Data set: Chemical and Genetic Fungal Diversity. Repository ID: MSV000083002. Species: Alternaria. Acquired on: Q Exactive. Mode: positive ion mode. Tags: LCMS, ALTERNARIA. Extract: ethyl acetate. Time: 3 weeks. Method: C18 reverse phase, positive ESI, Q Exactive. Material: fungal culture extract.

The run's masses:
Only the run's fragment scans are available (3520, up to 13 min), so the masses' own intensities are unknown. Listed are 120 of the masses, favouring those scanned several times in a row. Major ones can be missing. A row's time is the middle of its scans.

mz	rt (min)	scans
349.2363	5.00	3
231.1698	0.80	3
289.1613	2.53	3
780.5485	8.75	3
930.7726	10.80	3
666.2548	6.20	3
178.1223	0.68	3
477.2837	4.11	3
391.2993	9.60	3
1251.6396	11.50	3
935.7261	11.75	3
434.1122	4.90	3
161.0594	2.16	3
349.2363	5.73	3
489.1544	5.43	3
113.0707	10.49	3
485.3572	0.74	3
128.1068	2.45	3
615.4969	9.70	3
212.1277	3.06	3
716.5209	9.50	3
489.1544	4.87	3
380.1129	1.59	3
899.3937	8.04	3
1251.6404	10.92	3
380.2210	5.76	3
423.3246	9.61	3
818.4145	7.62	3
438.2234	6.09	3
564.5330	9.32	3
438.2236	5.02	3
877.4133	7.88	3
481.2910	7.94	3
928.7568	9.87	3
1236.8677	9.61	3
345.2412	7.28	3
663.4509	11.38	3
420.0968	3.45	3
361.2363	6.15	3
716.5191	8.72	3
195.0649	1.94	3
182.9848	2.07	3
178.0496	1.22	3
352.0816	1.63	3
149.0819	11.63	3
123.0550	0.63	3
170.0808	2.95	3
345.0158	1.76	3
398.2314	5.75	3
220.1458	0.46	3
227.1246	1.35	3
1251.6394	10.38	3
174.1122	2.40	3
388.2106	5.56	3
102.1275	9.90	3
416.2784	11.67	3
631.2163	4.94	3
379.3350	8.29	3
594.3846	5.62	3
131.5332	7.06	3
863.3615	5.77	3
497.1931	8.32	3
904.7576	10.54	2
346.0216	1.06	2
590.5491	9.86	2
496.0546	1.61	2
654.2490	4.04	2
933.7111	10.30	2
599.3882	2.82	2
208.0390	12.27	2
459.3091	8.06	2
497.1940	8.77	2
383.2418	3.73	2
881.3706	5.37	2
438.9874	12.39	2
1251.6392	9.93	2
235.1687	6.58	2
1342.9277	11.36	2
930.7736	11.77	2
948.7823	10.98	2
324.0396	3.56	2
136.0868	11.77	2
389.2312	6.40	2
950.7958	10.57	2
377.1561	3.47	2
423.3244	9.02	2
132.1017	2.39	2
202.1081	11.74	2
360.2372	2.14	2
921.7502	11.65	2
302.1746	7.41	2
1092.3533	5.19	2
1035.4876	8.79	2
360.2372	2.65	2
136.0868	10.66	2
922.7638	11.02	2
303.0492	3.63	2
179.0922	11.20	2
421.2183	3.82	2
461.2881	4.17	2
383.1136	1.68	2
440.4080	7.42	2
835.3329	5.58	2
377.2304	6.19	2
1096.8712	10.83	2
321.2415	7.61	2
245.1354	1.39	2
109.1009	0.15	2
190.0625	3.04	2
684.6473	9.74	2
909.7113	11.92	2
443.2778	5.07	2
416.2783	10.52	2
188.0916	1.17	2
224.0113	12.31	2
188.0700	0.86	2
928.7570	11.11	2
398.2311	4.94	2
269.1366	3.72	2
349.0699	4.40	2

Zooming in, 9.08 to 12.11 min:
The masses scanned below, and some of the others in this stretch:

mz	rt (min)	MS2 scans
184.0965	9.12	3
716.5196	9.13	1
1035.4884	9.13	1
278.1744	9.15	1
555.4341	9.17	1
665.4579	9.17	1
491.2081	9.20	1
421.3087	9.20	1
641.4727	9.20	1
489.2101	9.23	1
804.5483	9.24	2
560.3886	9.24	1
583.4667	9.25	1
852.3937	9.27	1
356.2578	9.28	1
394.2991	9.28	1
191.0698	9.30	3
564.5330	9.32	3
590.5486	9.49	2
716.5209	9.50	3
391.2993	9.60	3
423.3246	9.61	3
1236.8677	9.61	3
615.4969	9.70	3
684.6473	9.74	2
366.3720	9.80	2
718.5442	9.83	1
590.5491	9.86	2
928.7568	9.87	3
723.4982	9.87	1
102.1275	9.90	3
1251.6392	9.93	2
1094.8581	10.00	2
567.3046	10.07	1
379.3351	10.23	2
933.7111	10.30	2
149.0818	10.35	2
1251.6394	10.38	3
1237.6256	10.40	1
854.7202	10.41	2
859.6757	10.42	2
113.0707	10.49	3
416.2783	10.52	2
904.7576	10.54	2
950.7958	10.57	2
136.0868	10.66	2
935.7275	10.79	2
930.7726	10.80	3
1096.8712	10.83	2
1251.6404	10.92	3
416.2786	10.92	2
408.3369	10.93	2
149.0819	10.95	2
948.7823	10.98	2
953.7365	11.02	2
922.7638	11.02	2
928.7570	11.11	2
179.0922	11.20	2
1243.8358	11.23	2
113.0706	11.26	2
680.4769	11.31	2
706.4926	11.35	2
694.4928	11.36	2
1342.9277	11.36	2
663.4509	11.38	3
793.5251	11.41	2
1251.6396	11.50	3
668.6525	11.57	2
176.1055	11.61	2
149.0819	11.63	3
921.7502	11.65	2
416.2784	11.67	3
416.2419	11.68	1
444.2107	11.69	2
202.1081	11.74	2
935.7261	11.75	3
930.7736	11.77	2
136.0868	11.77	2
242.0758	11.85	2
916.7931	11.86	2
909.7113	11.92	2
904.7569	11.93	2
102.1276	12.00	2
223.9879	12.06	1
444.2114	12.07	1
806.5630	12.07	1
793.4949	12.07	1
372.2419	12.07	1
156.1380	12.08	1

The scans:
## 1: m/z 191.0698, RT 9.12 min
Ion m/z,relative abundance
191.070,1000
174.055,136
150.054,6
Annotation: Reads as calcium adduct ion (CaC5H15N2O3+). This scan alone may not settle the call. (p = 0.73)

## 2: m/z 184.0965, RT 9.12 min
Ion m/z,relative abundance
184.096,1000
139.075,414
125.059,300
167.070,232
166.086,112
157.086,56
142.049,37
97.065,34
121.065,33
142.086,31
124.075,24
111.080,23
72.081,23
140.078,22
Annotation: Ion C9H14NO3+, likely [M+H]+ of C9H13NO3; structure open. (p = 0.93).
Ranked candidates for C9H13NO3 [M+H]+:
- 3-Aipta, CC(=O)C1=C(O)C(C(C)C)NC1=O (0.15)
- other (0.85)
Fragment ions:
- m/z 72.081 C4H10N+
- m/z 97.065 C6H9O+ loss of C3H5NO2
- m/z 111.080 C7H11O+ loss of C2H3NO2
- m/z 121.065 C8H9O+ loss of CH5NO2
- m/z 124.075 C7H10NO+ loss of C2H4O2
- m/z 125.059 C7H9O2+ loss of C2H5NO
- m/z 139.075 C8H11O2+ loss of CH3NO
- m/z 142.049 C6H8NO3+ loss of C3H6
- m/z 142.086 C7H12NO2+ loss of C2H2O
- m/z 157.086 C8H13O3+ loss of HCN
- m/z 166.086 C9H12NO2+ loss of H2O
- m/z 167.070 C9H11O3+ loss of NH3
- m/z 184.096 C9H14NO3+ precursor

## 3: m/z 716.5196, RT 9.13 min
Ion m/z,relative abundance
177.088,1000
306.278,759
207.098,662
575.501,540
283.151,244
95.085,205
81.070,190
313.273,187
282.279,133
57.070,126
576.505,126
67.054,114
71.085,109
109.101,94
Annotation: Fragments are those of a phosphatidylethanolamine. Mass fits PE 34:2, C39H74NO8P, as [M+H]+.
Fragment ions:
- m/z 57.070 C4H9+
- m/z 67.054 C5H7+
- m/z 71.085 C5H11+
- m/z 81.070 C6H9+
- m/z 95.085 C7H11+
- m/z 109.101 C8H13+
- m/z 282.279 C18H36NO+
- m/z 306.278 C20H36NO+
- m/z 313.273 C19H37O3+
- m/z 575.501 C37H67O4+

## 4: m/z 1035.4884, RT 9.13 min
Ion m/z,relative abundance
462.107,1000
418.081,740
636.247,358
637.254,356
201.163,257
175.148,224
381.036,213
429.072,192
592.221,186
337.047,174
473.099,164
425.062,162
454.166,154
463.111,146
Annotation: Formula: undetermined. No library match.

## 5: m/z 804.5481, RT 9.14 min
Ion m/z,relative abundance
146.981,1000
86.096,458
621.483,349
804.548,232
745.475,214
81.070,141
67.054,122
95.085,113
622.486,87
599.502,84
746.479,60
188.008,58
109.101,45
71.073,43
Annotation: Tentatively the lipid PC 36:4 (C44H80NO8P, [M+Na]+). (p = 0.60).
Fragment ions:
- m/z 67.054 C5H7+
- m/z 81.070 C6H9+
- m/z 86.096 C5H12N+
- m/z 95.085 C7H11+
- m/z 109.101 C8H13+
- m/z 146.981 C2H5NaO4P+
- m/z 188.008 C4H8NNaO4P+
- m/z 745.475 C41H71NaO8P+ loss of C3H9N
- m/z 804.548 C44H80NNaO8P+ precursor

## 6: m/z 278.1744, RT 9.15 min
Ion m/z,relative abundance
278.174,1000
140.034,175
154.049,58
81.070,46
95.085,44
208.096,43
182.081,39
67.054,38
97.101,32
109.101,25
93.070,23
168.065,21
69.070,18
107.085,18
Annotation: Ion C16H24NO3+, likely [M+H]+ of C16H23NO3; structure open. (p = 0.89).
Ranked candidates for C16H23NO3 [M+H]+:
- Cordypyridone B, C=CC1(C)CC(C)CC(C)C1c1c(O)ccn(O)c1=O (0.33)
- CC1CC(C)C2c3c(ccn(O)c3=O)OC(C)C2(C)C1 (0.16)
- C=CCC1CC(C)CC(C)C1c1c(O)ccn(O)c1=O (0.12)
- Hypocrellutin A, CC1CC(C)C2c3c(ccn(O)c3=O)OC(C)(C1)C2C (0.10)
- other (0.29)
Fragment ions:
- m/z 67.054 C5H7+
- m/z 69.070 C5H9+
- m/z 81.070 C6H9+
- m/z 93.070 C7H9+
- m/z 95.085 C7H11+
- m/z 97.101 C7H13+
- m/z 107.085 C8H11+
- m/z 109.101 C8H13+
- m/z 140.034 C6H6NO3+
- m/z 154.049 C7H8NO3+
- m/z 168.065 C8H10NO3+
- m/z 182.081 C9H12NO3+ loss of C7H12
- m/z 208.096 C11H14NO3+ loss of C5H10
- m/z 278.174 C16H24NO3+ precursor

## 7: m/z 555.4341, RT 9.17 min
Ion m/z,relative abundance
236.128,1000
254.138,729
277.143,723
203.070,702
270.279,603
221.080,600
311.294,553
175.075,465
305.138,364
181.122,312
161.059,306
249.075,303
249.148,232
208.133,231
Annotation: Candidate ion formulas, none certain: C31H59N2O6+ 0.23. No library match.

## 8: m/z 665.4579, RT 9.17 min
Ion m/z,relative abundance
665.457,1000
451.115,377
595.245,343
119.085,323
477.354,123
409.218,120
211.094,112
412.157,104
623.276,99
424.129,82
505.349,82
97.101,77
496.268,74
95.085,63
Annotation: Composition C36H66NaO9+; not identified further.

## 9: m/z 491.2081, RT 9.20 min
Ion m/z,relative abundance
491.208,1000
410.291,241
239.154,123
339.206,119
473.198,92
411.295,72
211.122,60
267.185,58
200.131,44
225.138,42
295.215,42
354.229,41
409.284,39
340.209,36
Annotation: Mass differences fit H2O to 473.198. Formula: undetermined. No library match.

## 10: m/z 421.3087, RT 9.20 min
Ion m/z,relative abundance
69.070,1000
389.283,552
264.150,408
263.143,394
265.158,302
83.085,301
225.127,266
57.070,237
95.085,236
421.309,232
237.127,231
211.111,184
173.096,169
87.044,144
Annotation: Tentative composition C29H41O2+. (p = 0.56).
Fragment ions:
- m/z 57.070 C4H9+
- m/z 69.070 C5H9+
- m/z 83.085 C6H11+
- m/z 87.044 C4H7O2+
- m/z 95.085 C7H11+
- m/z 173.096 C12H13O+
- m/z 211.111 C15H15O+
- m/z 225.127 C16H17O+
- m/z 237.127 C17H17O+
- m/z 263.143 C19H19O+
- m/z 264.150 C19H20O+•
- m/z 265.158 C19H21O+
- m/z 389.283 C28H37O+ loss of CH4O
- m/z 421.309 C29H41O2+ precursor

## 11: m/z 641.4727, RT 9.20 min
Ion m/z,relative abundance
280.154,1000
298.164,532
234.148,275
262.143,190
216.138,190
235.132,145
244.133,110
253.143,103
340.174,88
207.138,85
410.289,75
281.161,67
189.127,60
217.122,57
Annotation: Tentative composition C35H65N2O8+. (p = 0.67).
Fragment ions:
- m/z 189.127 C13H17O+
- m/z 207.138 C13H19O2+
- m/z 216.138 C14H18NO+
- m/z 217.122 C14H17O2+
- m/z 234.148 C14H20NO2+
- m/z 235.132 C14H19O3+
- m/z 244.133 C15H18NO2+
- m/z 253.143 C14H21O4+
- m/z 262.143 C15H20NO3+
- m/z 280.154 C15H22NO4+
- m/z 298.164 C15H24NO5+
- m/z 340.174 C17H26NO6+
- m/z 410.289 C23H40NO5+

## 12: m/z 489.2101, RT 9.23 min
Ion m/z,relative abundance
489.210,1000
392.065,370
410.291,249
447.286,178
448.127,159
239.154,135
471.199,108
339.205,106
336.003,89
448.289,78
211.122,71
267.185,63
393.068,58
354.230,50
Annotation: Mass differences fit H2O to 471.199. Formula: undetermined. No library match.

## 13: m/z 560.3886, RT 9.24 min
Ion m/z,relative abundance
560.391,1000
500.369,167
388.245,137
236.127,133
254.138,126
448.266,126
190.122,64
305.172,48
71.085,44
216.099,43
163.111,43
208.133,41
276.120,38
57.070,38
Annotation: Ion C31H55NNaO6+, likely [M+Na]+ of C31H55NO6; structure open. This scan alone may not settle the call. (p = 0.73).
Fragment ions:
- m/z 57.070 C4H9+
- m/z 71.085 C5H11+
- m/z 163.111 C11H15O+
- m/z 190.122 C12H16NO+
- m/z 208.133 C12H18NO2+
- m/z 216.099 C11H15NNaO2+
- m/z 236.127 C13H18NO3+
- m/z 254.138 C13H20NO4+
- m/z 276.120 C13H19NNaO4+
- m/z 305.172 C16H26NaO4+
- m/z 388.245 C21H35NNaO4+
- m/z 448.266 C23H39NNaO6+
- m/z 500.369 C29H51NNaO4+ loss of C2H4O2
- m/z 560.391 C31H55NNaO6+ precursor

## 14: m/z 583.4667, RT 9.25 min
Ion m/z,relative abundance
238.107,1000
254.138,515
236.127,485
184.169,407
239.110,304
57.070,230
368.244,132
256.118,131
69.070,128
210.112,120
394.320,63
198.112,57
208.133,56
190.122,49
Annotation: Candidate ion formulas, none certain: C33H63N2O6+ 0.64. If right, neutral C33H59NO6, [M+NH4]+. Assuming C33H63N2O6+: peaks explained: 368.244 C20H34NO5+, 256.118 C12H18NO5+, 254.138 C13H20NO4+, 238.107 C12H16NO4+, 236.127 C13H18NO3+, 210.112 C11H16NO3+, 208.133 C12H18NO2+, 198.112 C10H16NO3+, 190.122 C12H16NO+, 184.169 C11H22NO+, 69.070 C5H9+, 57.070 C4H9+. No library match.

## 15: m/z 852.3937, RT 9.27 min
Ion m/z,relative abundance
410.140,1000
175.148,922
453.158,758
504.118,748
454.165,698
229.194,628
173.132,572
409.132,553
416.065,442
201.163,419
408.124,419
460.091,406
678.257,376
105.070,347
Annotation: By mass alone: 173.132 C13H17+, 105.070 C8H9+. Formula: undetermined. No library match.

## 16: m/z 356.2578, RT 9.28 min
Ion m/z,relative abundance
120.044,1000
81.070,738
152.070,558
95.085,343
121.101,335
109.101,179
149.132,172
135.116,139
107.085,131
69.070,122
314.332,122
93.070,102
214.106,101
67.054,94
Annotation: Tentative composition C23H34NO2+. (p = 0.86).
Ranked candidates for C23H33NO2 [M+H]+:
- Azastene, CC1(C)C2=CCC3C(CCC4(C)C3CCC4(C)O)C2(C)Cc2cnoc21 (0.07)
- CCNC1=CC(=O)C(CC2(C)C(C)CCC3(C)C(C)=CCCC32)=CC1=O (0.03)
- other (0.90)
Fragment ions:
- m/z 67.054 C5H7+
- m/z 69.070 C5H9+
- m/z 81.070 C6H9+
- m/z 93.070 C7H9+
- m/z 95.085 C7H11+
- m/z 107.085 C8H11+
- m/z 109.101 C8H13+
- m/z 120.044 C7H6NO+
- m/z 121.101 C9H13+
- m/z 135.116 C10H15+
- m/z 149.132 C11H17+
- m/z 152.070 C8H10NO2+

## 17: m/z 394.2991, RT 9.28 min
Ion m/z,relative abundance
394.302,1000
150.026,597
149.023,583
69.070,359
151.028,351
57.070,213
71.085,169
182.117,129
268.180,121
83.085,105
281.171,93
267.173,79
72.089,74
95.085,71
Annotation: By mass alone: 95.085 C7H11+, 83.085 C6H11+, 71.085 C5H11+, 69.070 C5H9+, 57.070 C4H9+. Formula: undetermined. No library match.

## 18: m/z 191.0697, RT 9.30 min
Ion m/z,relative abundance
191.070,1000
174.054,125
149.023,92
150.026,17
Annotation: Reads as calcium adduct ion (CaC5H15N2O3+). This scan alone may not settle the call. (p = 0.73)

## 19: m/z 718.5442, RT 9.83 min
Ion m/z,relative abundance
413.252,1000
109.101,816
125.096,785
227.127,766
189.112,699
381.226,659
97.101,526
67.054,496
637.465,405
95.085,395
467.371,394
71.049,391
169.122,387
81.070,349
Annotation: Candidate ion formulas, none certain: C39H76NO10+ 0.77. Assuming C39H76NO10+: fragments: 637.465 C37H65O8+, 467.371 C28H51O5+, 381.226 C21H33O6+, 227.127 C12H19O4+, 189.112 C9H17O4+, 169.122 C10H17O2+, 125.096 C8H13O+, 109.101 C8H13+, 97.101 C7H13+, 95.085 C7H11+, 81.070 C6H9+, 71.049 C4H7O+, 67.054 C5H7+. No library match.

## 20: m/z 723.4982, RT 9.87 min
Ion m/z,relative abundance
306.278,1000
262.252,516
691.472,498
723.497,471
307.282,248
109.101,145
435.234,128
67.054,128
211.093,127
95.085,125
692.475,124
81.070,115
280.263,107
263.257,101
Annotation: Mass differences fit CH4O to 691.472. By mass alone: 109.101 C8H13+, 95.085 C7H11+, 81.070 C6H9+, 67.054 C5H7+. Formula: undetermined. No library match.

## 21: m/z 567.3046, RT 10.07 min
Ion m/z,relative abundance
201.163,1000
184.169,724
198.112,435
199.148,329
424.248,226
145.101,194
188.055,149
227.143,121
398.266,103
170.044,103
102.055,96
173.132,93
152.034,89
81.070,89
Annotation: Tentative composition C32H43N2O7+. (p = 0.59).
Fragment ions:
- m/z 81.070 C6H9+
- m/z 102.055 C4H8NO2+
- m/z 145.101 C11H13+
- m/z 152.034 C7H6NO3+
- m/z 170.044 C7H8NO4+
- m/z 173.132 C13H17+
- m/z 184.169 C11H22NO+
- m/z 188.055 C7H10NO5+
- m/z 198.112 C10H16NO3+
- m/z 199.148 C15H19+
- m/z 201.163 C15H21+
- m/z 227.143 C16H19O+
- m/z 398.266 C22H38O6+•
- m/z 424.248 C26H34NO4+

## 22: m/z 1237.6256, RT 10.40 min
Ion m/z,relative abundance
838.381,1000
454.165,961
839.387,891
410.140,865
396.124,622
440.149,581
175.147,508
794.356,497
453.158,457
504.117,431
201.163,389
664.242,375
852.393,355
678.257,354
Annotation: Formula: undetermined. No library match.

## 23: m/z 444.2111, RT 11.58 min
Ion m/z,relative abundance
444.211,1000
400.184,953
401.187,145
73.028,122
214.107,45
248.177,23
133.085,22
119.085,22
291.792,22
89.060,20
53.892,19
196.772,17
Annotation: By mass alone: 73.028 C3H5O2+. Candidate ion formulas, none certain: C19H36NNaO7P+ 0.34; C23H30N3O6+ 0.16. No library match.

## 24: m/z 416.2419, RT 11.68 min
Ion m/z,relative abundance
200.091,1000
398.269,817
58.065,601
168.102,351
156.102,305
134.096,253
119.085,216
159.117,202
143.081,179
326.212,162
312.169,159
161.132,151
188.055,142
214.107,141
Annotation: By mass alone: 168.102 C9H14NO2+, 161.132 C12H17+, 159.117 C12H15+, 156.102 C8H14NO2+, 143.081 C6H11N2O2+, 134.096 C9H12N+, 119.085 C9H11+, 58.065 C3H8N+. Formula: undetermined. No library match.

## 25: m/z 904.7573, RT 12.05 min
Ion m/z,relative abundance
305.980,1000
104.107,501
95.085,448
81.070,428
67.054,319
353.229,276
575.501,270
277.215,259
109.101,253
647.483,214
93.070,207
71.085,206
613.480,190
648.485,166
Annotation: Composition C55H102NO8+; not identified further. (p = 0.96).
Fragment ions:
- m/z 67.054 C5H7+
- m/z 71.085 C5H11+
- m/z 81.070 C6H9+
- m/z 93.070 C7H9+
- m/z 95.085 C7H11+
- m/z 109.101 C8H13+
- m/z 277.215 C18H29O2+
- m/z 575.501 C37H67O4+

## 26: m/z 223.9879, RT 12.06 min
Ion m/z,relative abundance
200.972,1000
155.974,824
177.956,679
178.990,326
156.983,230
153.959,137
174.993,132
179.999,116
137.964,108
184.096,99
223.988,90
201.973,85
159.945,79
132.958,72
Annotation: Reads as inorganic or metal-containing ion. (p = 0.80)

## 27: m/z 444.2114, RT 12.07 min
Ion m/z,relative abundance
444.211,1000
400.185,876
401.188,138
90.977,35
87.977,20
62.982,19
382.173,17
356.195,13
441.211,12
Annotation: Candidate ion formulas, none certain: C23H30N3O6+ 0.18. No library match.

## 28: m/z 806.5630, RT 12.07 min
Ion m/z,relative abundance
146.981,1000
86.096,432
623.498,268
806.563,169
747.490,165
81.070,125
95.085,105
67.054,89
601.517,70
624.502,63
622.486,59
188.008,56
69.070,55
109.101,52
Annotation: Ion C44H82NNaO8P+, likely [M+Na]+ of C44H82NO8P; structure open. (p = 0.84).
Fragment ions:
- m/z 67.054 C5H7+
- m/z 69.070 C5H9+
- m/z 81.070 C6H9+
- m/z 86.096 C5H12N+
- m/z 95.085 C7H11+
- m/z 109.101 C8H13+
- m/z 146.981 C2H5NaO4P+
- m/z 188.008 C4H8NNaO4P+
- m/z 747.490 C41H73NaO8P+ loss of C3H9N
- m/z 806.563 C44H82NNaO8P+ precursor

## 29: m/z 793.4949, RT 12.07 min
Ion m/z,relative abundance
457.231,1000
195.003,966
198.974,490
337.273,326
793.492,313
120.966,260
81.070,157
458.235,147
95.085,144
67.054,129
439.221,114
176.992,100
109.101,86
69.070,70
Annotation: By mass alone: 109.101 C8H13+, 95.085 C7H11+, 81.070 C6H9+, 69.070 C5H9+, 67.054 C5H7+. Formula: undetermined. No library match.

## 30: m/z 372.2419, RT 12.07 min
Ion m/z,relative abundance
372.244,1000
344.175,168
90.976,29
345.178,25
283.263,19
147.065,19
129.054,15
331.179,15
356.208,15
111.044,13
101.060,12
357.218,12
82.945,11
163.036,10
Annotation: By mass alone: 147.065 C6H11O4+, 129.054 C6H9O3+, 111.044 C6H7O2+, 101.060 C5H9O2+. Formula: undetermined. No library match.

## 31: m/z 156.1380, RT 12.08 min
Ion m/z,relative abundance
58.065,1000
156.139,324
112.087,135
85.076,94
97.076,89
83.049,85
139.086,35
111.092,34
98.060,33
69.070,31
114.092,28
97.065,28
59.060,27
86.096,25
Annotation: [M+H]+ of C9H17NO; best candidate, uncertain: Triacetonamine, CC1(C)CC(=O)CC(C)(C)N1. (p = 0.61).
Ranked candidates for C9H17NO [M+H]+:
- Triacetonamine, CC1(C)CC(=O)CC(C)(C)N1 (0.61)
- 3-amino-3,5,5-trimethylcyclohexan-1-one, CC1(C)CC(=O)CC(C)(N)C1 (0.06)
- 6-amino-2,6-dimethylhept-2-en-4-one, CC(C)=CC(=O)CC(C)(C)N (0.04)
- other (0.29)
Fragment ions:
- m/z 58.065 C3H8N+ loss of C6H10O
- m/z 83.049 C5H7O+ loss of C4H11N
- m/z 156.139 C9H18NO+ precursor

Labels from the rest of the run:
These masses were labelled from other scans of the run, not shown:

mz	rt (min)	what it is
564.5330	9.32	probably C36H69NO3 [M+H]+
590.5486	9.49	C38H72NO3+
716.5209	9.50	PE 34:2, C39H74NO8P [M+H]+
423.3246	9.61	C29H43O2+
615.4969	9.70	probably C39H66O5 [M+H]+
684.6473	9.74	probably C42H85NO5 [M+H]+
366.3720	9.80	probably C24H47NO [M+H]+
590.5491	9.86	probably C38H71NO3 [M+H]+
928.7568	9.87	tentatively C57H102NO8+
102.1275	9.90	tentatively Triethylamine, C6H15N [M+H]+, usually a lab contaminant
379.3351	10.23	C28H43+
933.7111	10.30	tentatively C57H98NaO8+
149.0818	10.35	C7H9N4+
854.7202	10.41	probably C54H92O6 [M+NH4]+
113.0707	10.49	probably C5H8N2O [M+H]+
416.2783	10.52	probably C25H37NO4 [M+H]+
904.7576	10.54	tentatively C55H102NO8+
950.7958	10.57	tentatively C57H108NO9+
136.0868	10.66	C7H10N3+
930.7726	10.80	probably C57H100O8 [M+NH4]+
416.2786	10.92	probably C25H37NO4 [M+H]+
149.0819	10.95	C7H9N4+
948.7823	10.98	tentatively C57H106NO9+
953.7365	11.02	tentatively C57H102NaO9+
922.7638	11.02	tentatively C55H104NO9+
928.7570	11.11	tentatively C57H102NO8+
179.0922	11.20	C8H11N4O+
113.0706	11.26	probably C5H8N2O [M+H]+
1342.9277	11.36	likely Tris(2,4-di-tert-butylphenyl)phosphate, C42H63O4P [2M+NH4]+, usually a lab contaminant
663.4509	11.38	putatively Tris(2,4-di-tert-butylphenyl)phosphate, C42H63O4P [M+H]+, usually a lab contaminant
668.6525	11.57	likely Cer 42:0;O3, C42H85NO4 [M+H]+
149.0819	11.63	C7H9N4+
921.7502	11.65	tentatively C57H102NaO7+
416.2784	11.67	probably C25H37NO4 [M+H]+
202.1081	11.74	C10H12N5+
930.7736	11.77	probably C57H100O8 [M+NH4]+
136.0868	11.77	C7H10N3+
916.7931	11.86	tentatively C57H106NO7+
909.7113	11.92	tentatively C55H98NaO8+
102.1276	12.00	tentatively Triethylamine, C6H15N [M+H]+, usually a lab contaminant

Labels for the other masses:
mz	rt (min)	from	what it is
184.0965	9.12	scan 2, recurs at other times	probably C9H13NO3 [M+H]+ (perhaps background, or a peak's tail)
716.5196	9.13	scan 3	PE 34:2, C39H74NO8P [M+H]+
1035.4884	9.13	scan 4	unknown
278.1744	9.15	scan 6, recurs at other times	probably C16H23NO3 [M+H]+ (perhaps background, or a peak's tail)
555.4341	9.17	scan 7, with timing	probably [M+NH4]+ of the molecule that gives 560.3886 (C31H55NO6)
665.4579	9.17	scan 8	probably C36H66NaO9+
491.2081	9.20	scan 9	unknown
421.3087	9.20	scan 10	tentatively C29H41O2+
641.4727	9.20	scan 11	tentatively C35H65N2O8+
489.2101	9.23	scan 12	unknown
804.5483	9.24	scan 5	tentatively PC 36:4, C44H80NO8P [M+Na]+
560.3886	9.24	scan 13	probably C31H55NO6 [M+Na]+
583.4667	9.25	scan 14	unknown
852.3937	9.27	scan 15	unknown
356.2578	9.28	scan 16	tentatively C23H34NO2+
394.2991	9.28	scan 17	unknown
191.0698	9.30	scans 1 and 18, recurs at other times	probably a calcium adduct ion (perhaps background, or a peak's tail)
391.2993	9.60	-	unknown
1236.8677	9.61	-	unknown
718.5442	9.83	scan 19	unknown
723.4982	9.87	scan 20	unknown
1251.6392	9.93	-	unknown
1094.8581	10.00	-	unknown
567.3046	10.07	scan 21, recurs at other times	tentatively C32H43N2O7+ (perhaps background, or a peak's tail)
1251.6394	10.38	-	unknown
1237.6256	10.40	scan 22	unknown
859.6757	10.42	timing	probably [M+Na]+ of the molecule that gives 854.7202 (C54H92O6)
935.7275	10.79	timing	probably [M+Na]+ of the molecule that gives 930.7726 (C57H100O8)
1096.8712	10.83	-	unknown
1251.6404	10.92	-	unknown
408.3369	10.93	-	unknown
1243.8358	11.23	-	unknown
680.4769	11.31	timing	probably [M+NH4]+ of the molecule that gives 663.4509 (putatively Tris(2,4-di-tert-butylphenyl)phosphate), usually a lab contaminant
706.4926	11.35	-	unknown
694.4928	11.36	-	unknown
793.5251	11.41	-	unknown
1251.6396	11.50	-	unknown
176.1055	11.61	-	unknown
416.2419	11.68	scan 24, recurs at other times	unknown (perhaps background, or a peak's tail)
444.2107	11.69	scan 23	unknown
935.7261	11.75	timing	probably [M+Na]+ of the molecule that gives 930.7736 (C57H100O8)
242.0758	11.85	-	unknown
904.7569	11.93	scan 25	C55H102NO8+
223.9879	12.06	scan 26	probably an inorganic or metal-containing ion
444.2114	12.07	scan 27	unknown
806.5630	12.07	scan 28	probably C44H82NO8P [M+Na]+
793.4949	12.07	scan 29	unknown
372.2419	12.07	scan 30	unknown
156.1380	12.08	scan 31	tentatively Triacetonamine, C9H17NO [M+H]+, usually a lab contaminant

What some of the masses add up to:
- At 9.24 min, 2 masses probably come from one molecule, C31H55NO6: 560.3886 [M+Na]+ and 555.4341 [M+NH4]+.
- At 10.41 min, 2 masses probably come from one molecule, C54H92O6: 854.7202 [M+NH4]+ and 859.6757 [M+Na]+.
- At 10.80 min, 2 masses probably come from one molecule, C57H100O8: 930.7726 [M+NH4]+ and 935.7275 [M+Na]+.
- At 11.38 min, 2 masses probably come from one molecule, putatively Tris(2,4-di-tert-butylphenyl)phosphate (C42H63O4P), usually a lab contaminant: 663.4509 [M+H]+ and 680.4769 [M+NH4]+.
- At 11.77 min, 2 masses probably come from one molecule, C57H100O8: 930.7736 [M+NH4]+ and 935.7261 [M+Na]+.